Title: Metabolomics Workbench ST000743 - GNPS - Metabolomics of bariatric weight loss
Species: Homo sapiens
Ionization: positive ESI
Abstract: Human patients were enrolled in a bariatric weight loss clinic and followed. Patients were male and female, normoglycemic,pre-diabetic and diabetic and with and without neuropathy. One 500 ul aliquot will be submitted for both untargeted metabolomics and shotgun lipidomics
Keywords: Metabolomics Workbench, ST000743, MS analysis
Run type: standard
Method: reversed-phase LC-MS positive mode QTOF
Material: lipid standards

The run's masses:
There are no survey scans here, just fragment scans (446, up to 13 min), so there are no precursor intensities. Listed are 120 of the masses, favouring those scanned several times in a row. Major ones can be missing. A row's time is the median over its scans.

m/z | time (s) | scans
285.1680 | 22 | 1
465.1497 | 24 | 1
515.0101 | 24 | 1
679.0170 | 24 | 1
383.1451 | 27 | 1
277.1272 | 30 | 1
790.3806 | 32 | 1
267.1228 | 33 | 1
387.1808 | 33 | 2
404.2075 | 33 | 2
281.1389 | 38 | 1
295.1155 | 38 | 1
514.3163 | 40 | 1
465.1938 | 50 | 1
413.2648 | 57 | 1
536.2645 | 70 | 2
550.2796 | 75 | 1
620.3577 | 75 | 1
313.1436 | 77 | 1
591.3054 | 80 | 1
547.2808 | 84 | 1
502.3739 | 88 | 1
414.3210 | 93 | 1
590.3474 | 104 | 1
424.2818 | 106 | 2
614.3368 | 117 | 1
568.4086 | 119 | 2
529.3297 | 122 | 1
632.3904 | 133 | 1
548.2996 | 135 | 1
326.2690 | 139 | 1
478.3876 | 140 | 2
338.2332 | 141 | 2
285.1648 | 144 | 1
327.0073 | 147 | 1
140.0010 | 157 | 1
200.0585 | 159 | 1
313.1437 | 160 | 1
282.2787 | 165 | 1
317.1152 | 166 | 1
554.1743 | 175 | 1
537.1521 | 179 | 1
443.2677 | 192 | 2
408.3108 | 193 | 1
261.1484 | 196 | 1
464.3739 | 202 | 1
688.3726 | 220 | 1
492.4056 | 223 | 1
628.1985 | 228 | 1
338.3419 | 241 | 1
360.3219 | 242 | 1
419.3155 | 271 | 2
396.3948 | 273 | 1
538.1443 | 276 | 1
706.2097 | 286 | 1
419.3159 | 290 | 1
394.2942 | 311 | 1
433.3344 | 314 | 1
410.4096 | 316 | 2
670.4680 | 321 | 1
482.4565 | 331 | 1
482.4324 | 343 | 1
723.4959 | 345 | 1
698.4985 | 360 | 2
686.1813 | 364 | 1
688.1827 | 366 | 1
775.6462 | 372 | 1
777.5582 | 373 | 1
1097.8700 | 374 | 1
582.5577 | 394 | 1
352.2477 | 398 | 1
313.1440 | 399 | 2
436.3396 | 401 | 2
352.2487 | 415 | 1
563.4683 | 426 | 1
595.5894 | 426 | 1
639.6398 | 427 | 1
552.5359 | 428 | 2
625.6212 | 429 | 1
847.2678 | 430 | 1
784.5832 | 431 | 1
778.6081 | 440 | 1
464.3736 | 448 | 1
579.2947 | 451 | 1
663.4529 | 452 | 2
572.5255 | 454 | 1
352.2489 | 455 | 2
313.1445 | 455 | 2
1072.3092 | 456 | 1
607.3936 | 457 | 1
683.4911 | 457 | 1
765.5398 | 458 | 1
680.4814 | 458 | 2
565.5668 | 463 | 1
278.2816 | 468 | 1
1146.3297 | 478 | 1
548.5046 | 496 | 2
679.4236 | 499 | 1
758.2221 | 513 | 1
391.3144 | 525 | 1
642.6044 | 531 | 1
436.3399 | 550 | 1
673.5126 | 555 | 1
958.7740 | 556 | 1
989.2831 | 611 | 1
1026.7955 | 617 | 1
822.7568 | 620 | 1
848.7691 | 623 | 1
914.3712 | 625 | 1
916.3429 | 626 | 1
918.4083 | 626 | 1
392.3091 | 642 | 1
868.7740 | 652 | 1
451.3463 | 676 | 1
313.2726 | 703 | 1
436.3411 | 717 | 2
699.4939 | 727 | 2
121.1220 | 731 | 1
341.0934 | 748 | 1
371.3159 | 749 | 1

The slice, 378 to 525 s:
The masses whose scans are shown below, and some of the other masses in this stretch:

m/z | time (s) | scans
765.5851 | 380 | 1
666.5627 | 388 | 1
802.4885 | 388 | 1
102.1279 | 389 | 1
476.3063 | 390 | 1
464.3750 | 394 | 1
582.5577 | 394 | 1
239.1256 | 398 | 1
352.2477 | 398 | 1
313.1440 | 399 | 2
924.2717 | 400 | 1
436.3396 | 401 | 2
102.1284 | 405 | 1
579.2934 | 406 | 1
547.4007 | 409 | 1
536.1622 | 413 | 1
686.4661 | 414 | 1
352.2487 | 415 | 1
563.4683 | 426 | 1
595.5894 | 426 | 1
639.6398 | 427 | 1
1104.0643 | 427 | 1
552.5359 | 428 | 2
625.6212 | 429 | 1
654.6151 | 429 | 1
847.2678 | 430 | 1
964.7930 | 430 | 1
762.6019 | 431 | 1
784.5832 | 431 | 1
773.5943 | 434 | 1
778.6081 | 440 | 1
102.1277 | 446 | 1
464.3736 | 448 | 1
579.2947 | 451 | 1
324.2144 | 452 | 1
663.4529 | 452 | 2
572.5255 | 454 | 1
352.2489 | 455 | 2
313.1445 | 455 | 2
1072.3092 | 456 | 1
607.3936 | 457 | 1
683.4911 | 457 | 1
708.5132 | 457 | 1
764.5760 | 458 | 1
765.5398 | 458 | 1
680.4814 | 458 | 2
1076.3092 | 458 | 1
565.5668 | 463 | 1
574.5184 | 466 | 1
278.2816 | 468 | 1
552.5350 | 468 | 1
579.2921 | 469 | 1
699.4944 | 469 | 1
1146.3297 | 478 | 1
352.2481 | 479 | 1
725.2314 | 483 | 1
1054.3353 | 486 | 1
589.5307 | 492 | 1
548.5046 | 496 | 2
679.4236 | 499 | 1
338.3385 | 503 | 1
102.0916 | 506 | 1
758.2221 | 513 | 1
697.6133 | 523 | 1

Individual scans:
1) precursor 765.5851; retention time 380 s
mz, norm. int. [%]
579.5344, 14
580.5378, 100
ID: Probably SM 37:2;O2, C42H83N2O6P, as [M+Na]+. Another ion of the same compound would help confirm this. Estimated probability 0.76.
Peaks:
m/z 580.5378 C38H71NNaO+ (loss of C4H12NO5P)

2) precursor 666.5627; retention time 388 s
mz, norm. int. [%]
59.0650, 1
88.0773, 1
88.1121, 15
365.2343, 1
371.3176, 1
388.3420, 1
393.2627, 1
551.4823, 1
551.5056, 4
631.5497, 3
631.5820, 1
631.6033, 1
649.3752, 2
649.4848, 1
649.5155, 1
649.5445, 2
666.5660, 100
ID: Fragments with one fitting formula: 88.1121 C5H14N+. Tentative formulas, best first: C40H76NO6+ 0.13.

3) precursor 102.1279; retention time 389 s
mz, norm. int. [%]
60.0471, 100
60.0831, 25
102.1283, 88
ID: Tentative composition C6H16N+.

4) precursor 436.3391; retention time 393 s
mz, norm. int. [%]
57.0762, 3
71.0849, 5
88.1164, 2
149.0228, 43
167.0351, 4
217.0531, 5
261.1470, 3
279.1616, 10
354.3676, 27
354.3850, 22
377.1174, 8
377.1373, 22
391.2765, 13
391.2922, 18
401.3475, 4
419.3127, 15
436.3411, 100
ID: Tentative composition C26H46NO4+. This scan alone may not settle the call.

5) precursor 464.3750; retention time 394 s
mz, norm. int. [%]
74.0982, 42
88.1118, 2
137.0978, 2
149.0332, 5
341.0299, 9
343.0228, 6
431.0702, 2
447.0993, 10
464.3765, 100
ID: Tentative composition C28H50NO4+. This scan alone may not settle the call.

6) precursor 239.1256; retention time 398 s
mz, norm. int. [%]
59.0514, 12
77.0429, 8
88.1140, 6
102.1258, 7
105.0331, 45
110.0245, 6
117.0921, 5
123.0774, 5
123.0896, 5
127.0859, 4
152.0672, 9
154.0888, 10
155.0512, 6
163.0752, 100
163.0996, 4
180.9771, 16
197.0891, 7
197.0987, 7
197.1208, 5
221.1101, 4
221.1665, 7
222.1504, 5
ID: Tentative composition C11H20NaO4+.

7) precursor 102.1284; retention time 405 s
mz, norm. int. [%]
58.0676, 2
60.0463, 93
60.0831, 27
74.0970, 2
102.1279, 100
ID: Tentative composition C6H16N+.

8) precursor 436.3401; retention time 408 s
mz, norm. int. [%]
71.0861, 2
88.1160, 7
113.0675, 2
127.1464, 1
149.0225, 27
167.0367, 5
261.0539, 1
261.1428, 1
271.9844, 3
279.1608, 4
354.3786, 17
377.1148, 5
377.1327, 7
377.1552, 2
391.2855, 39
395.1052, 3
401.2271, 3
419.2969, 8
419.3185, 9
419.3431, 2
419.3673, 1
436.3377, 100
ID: C26H46NO4+; most likely C26H42O4 as [M+NH4]+. No structure assigned. Estimated probability 0.83. Class: Benzene and substituted derivatives.
Peaks:
m/z 436.3377 precursor
m/z 419.3185 C26H43O4+ (loss of NH3)
m/z 391.2855 C24H39O4+ (loss of C2H7N)
m/z 279.1608 C16H23O4+ (loss of C10H23N)
m/z 149.0225 C8H5O3+
m/z 71.0861 C5H11+

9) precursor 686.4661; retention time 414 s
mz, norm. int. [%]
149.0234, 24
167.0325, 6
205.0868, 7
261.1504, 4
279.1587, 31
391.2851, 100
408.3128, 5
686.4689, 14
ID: Tentative formulas, best first: C40H64NO8+ 0.13.

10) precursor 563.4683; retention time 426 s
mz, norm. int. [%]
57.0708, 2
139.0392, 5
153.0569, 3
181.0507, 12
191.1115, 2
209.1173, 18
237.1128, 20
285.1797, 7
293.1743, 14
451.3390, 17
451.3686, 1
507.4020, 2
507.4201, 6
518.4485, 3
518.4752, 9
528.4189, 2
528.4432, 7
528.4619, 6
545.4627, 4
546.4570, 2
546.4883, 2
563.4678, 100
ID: Losses from the precursor: CH3NO to 518.4485, C4H8 to 507.4020. Fragments with one fitting formula: 57.0708 C4H9+.

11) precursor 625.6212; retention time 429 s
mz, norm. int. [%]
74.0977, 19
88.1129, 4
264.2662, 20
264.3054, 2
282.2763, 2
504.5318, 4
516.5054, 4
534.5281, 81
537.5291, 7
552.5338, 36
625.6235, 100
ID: Fragments with one fitting formula: 74.0977 C4H12N+. Tentative formulas, best first: C39H81N2O3+ 0.10.

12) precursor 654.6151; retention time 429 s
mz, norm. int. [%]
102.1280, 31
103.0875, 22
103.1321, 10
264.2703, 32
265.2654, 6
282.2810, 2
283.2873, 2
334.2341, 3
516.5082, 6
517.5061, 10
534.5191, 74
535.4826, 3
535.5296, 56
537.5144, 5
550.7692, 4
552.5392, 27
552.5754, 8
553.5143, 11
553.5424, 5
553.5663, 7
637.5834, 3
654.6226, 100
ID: Fragments with one fitting formula: 103.0875 C4H11N2O+, 102.1280 C6H16N+.

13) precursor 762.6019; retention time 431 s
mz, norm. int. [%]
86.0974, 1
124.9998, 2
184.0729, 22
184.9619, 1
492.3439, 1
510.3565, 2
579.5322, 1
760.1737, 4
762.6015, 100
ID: phosphatidylcholine; PC 34:0; C42H84NO8P; [M+H]+.
Peaks:
m/z 762.6015 precursor
m/z 510.3565 C25H53NO7P+
m/z 492.3439 C25H51NO6P+
m/z 184.0729 C5H15NO4P+
m/z 124.9998 C2H6O4P+

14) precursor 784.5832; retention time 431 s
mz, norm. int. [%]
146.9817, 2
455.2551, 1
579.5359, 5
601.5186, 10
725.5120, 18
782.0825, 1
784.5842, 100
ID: Comes out with scan 13, and the two masses fit one molecule, C42H84NO8P, as [M+H]+ there and [M+Na]+ here. The ion is then C42H84NNaO8P+.
Peaks:
m/z 784.5842 precursor
m/z 725.5120 C39H75NaO8P+ (loss of C3H9N)
m/z 146.9817 C2H5NaO4P+

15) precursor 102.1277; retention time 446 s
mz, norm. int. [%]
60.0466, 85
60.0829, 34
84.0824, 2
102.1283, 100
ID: Tentative composition C6H16N+.

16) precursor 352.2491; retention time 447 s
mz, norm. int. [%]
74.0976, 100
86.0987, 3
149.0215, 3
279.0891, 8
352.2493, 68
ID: Tentative composition C20H34NO4+. This scan alone may not settle the call. Estimated probability 0.90.
Peaks:
m/z 352.2493 precursor
m/z 74.0976 C4H12N+

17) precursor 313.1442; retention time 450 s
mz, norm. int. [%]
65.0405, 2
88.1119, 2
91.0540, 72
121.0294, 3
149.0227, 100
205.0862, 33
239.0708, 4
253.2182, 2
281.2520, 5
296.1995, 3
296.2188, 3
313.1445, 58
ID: Likely Benzyl butyl phthalate, CCCCOC(=O)c1ccccc1C(=O)OCc1ccccc1 or a close isomer (C19H20O4, [M+H]+). Estimated probability 0.81. Class: Benzene and substituted derivatives.
Possible structures for C19H20O4 [M+H]+ (probability):
Benzyl butyl phthalate, CCCCOC(=O)c1ccccc1C(=O)OCc1ccccc1 0.45
other 0.55
Peaks:
m/z 313.1445 precursor
m/z 239.0708 C15H11O3+ (loss of C4H10O)
m/z 205.0862 C12H13O3+ (loss of C7H8O)
m/z 149.0227 C8H5O3+ (loss of C11H16O)
m/z 91.0540 C7H7+

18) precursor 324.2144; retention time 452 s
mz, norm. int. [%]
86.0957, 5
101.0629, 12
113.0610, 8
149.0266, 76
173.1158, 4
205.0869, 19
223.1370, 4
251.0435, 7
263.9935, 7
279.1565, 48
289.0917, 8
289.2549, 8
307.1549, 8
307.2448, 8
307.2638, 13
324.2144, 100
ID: Losses from the precursor: C2H7N to 279.1565. Fragments with one fitting formula: 86.0957 C5H12N+. Tentative formulas, best first: C18H30NO4+ 0.12.

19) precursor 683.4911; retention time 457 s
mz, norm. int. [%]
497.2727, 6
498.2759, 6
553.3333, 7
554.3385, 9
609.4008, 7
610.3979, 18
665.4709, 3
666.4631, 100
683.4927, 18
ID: Losses from the precursor: NH3 to 666.4631. Tentative formulas, best first: C43H63N4O3+ 0.16.

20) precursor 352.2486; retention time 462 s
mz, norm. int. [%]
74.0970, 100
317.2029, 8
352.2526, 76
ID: Composition C20H34NO4+; not identified further. This scan alone may not settle the call. Estimated probability 0.95.
Peaks:
m/z 74.0970 C4H12N+

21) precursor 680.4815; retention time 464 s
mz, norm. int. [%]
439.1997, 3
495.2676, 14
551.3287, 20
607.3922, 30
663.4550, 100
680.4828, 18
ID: [M+NH4]+ of C42H63O4P; best candidate, uncertain: Tris(2,4-di-tert-butylphenyl)phosphate, CC(C)(C)c1ccc(OP(=O)(Oc2ccc(C(C)(C)C)cc2C(C)(C)C)Oc2ccc(C(C)(C)C)cc2C(C)(C)C)c(C(C)(C)C)c1. Estimated probability 0.58. Class: Organic phosphoric acids and derivatives.
Possible structures for C42H63O4P [M+NH4]+ (probability):
Tris(2,4-di-tert-butylphenyl)phosphate, CC(C)(C)c1ccc(OP(=O)(Oc2ccc(C(C)(C)C)cc2C(C)(C)C)Oc2ccc(C(C)(C)C)cc2C(C)(C)C)c(C(C)(C)C)c1 0.58
tris(3,5-ditert-butylphenyl) phosphate, CC(C)(C)c1cc(OP(=O)(Oc2cc(C(C)(C)C)cc(C(C)(C)C)c2)Oc2cc(C(C)(C)C)cc(C(C)(C)C)c2)cc(C(C)(C)C)c1 0.04
other 0.38
Peaks:
m/z 680.4828 precursor
m/z 663.4550 C42H64O4P+ (loss of NH3)
m/z 607.3922 C38H56O4P+ (loss of C4H11N)
m/z 551.3287 C34H48O4P+ (loss of C8H19N)
m/z 495.2676 C30H40O4P+ (loss of C12H27N)

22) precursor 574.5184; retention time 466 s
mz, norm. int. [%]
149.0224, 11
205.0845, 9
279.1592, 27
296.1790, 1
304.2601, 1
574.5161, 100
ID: Composition C35H69NNaO3+; not identified further. Another ion of the same compound would help confirm this.

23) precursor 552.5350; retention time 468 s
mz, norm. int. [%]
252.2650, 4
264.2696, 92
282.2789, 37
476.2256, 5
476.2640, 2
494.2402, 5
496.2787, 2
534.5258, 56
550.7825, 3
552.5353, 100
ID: ceramide; Cer 18:1;O2/17:0; C35H69NO3; [M+H]+. Double-bond positions are not determined.
Peaks:
m/z 552.5353 precursor
m/z 534.5258 C35H68NO2+ (loss of H2O)
m/z 282.2789 C18H36NO+
m/z 264.2696 C18H34N+

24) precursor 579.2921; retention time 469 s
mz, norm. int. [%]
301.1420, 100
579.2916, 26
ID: Tentative composition C32H44NaO8+. This scan alone may not settle the call. Estimated probability 0.80.

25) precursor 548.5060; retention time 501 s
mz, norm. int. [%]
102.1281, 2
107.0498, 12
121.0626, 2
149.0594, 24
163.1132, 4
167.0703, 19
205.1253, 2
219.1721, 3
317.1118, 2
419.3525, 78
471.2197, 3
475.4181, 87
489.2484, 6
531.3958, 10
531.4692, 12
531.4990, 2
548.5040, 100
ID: Composition C35H66NO3+; not identified further. Estimated probability 0.93. Class: Fatty Acyls. This scan alone may not settle the call.
Peaks:
m/z 548.5040 precursor
m/z 419.3525 C27H47O3+ (loss of C8H19N)
m/z 167.0703 C9H11O3+
m/z 149.0594 C9H9O2+
m/z 107.0498 C7H7O+

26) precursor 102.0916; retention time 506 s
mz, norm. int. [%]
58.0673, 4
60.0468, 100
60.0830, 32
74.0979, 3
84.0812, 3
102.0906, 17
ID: Tentative composition C5H12NO+.

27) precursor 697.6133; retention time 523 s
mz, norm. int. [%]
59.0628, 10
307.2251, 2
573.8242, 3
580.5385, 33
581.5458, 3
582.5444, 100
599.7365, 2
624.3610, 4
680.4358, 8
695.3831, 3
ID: Likely inorganic or metal-containing ion. Estimated probability 0.80.

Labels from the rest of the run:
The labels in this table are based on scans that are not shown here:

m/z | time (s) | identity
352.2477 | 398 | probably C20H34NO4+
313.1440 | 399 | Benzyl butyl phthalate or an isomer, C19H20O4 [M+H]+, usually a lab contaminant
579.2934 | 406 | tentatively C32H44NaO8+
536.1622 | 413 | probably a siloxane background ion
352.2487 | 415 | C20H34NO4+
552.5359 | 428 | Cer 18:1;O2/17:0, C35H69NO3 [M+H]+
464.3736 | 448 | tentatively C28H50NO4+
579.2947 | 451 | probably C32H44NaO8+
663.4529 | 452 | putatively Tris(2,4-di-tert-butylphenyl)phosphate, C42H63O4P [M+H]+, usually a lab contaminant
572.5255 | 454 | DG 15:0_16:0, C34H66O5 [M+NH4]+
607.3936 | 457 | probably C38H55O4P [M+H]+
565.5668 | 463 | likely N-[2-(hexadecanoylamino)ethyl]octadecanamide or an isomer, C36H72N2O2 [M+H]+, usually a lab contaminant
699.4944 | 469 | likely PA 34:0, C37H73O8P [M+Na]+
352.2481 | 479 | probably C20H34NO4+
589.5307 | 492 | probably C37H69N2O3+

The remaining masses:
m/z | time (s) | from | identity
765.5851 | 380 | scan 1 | likely SM 37:2;O2, C42H83N2O6P [M+Na]+
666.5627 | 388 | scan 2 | not assigned
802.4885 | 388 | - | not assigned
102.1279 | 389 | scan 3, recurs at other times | tentatively C6H16N+ (perhaps background, or a peak's tail)
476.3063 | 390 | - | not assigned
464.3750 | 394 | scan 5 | tentatively C28H50NO4+
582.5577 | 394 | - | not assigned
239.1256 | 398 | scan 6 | tentatively C11H20NaO4+
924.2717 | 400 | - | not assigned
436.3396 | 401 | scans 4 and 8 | probably C26H42O4 [M+NH4]+
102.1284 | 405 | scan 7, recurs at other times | tentatively C6H16N+ (perhaps background, or a peak's tail)
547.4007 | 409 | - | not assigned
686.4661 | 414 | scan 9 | not assigned
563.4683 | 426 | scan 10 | not assigned
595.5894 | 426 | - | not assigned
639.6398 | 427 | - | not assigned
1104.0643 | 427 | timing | probably [2M+H]+ of the molecule that gives 552.5359 (Cer 18:1;O2/17:0)
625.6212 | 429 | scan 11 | not assigned
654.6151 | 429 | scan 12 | not assigned
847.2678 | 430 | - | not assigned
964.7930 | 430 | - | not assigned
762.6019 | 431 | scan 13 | PC 34:0, C42H84NO8P [M+H]+
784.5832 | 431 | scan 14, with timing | probably [M+Na]+ of the molecule that gives 762.6019 (PC 34:0)
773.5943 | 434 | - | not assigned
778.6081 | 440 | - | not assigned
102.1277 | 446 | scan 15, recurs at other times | tentatively C6H16N+ (perhaps background, or a peak's tail)
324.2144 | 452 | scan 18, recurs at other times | not assigned (perhaps background, or a peak's tail)
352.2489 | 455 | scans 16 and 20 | tentatively C20H34NO4+
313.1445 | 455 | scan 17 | likely Benzyl butyl phthalate or an isomer, C19H20O4 [M+H]+, usually a lab contaminant
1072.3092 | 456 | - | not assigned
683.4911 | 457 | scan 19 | not assigned
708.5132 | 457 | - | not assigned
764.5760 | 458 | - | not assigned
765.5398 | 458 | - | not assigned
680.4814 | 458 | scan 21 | tentatively Tris(2,4-di-tert-butylphenyl)phosphate, C42H63O4P [M+NH4]+, usually a lab contaminant
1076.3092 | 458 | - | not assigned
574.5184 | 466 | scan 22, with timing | probably [M+Na]+ of the molecule that gives 552.5350 (Cer 18:1;O2/17:0)
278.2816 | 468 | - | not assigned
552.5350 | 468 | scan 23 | Cer 18:1;O2/17:0, C35H69NO3 [M+H]+
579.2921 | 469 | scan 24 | tentatively C32H44NaO8+
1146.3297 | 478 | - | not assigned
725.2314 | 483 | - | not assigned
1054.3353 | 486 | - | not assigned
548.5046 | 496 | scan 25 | probably C35H66NO3+
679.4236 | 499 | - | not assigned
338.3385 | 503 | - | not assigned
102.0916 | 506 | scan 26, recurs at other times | tentatively C5H12NO+ (perhaps background, or a peak's tail)
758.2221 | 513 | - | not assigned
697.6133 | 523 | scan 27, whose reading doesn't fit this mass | not assigned

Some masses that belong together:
- At 428 s, 2 masses probably come from one molecule, Cer 18:1;O2/17:0 (C35H69NO3): 552.5359 [M+H]+ and 1104.0643 [2M+H]+.
- At 431 s, 2 masses probably come from one molecule, PC 34:0 (C42H84NO8P): 762.6019 [M+H]+ and 784.5832 [M+Na]+.
- At 468 s, 2 masses probably come from one molecule, Cer 18:1;O2/17:0 (C35H69NO3): 552.5350 [M+H]+ and 574.5184 [M+Na]+.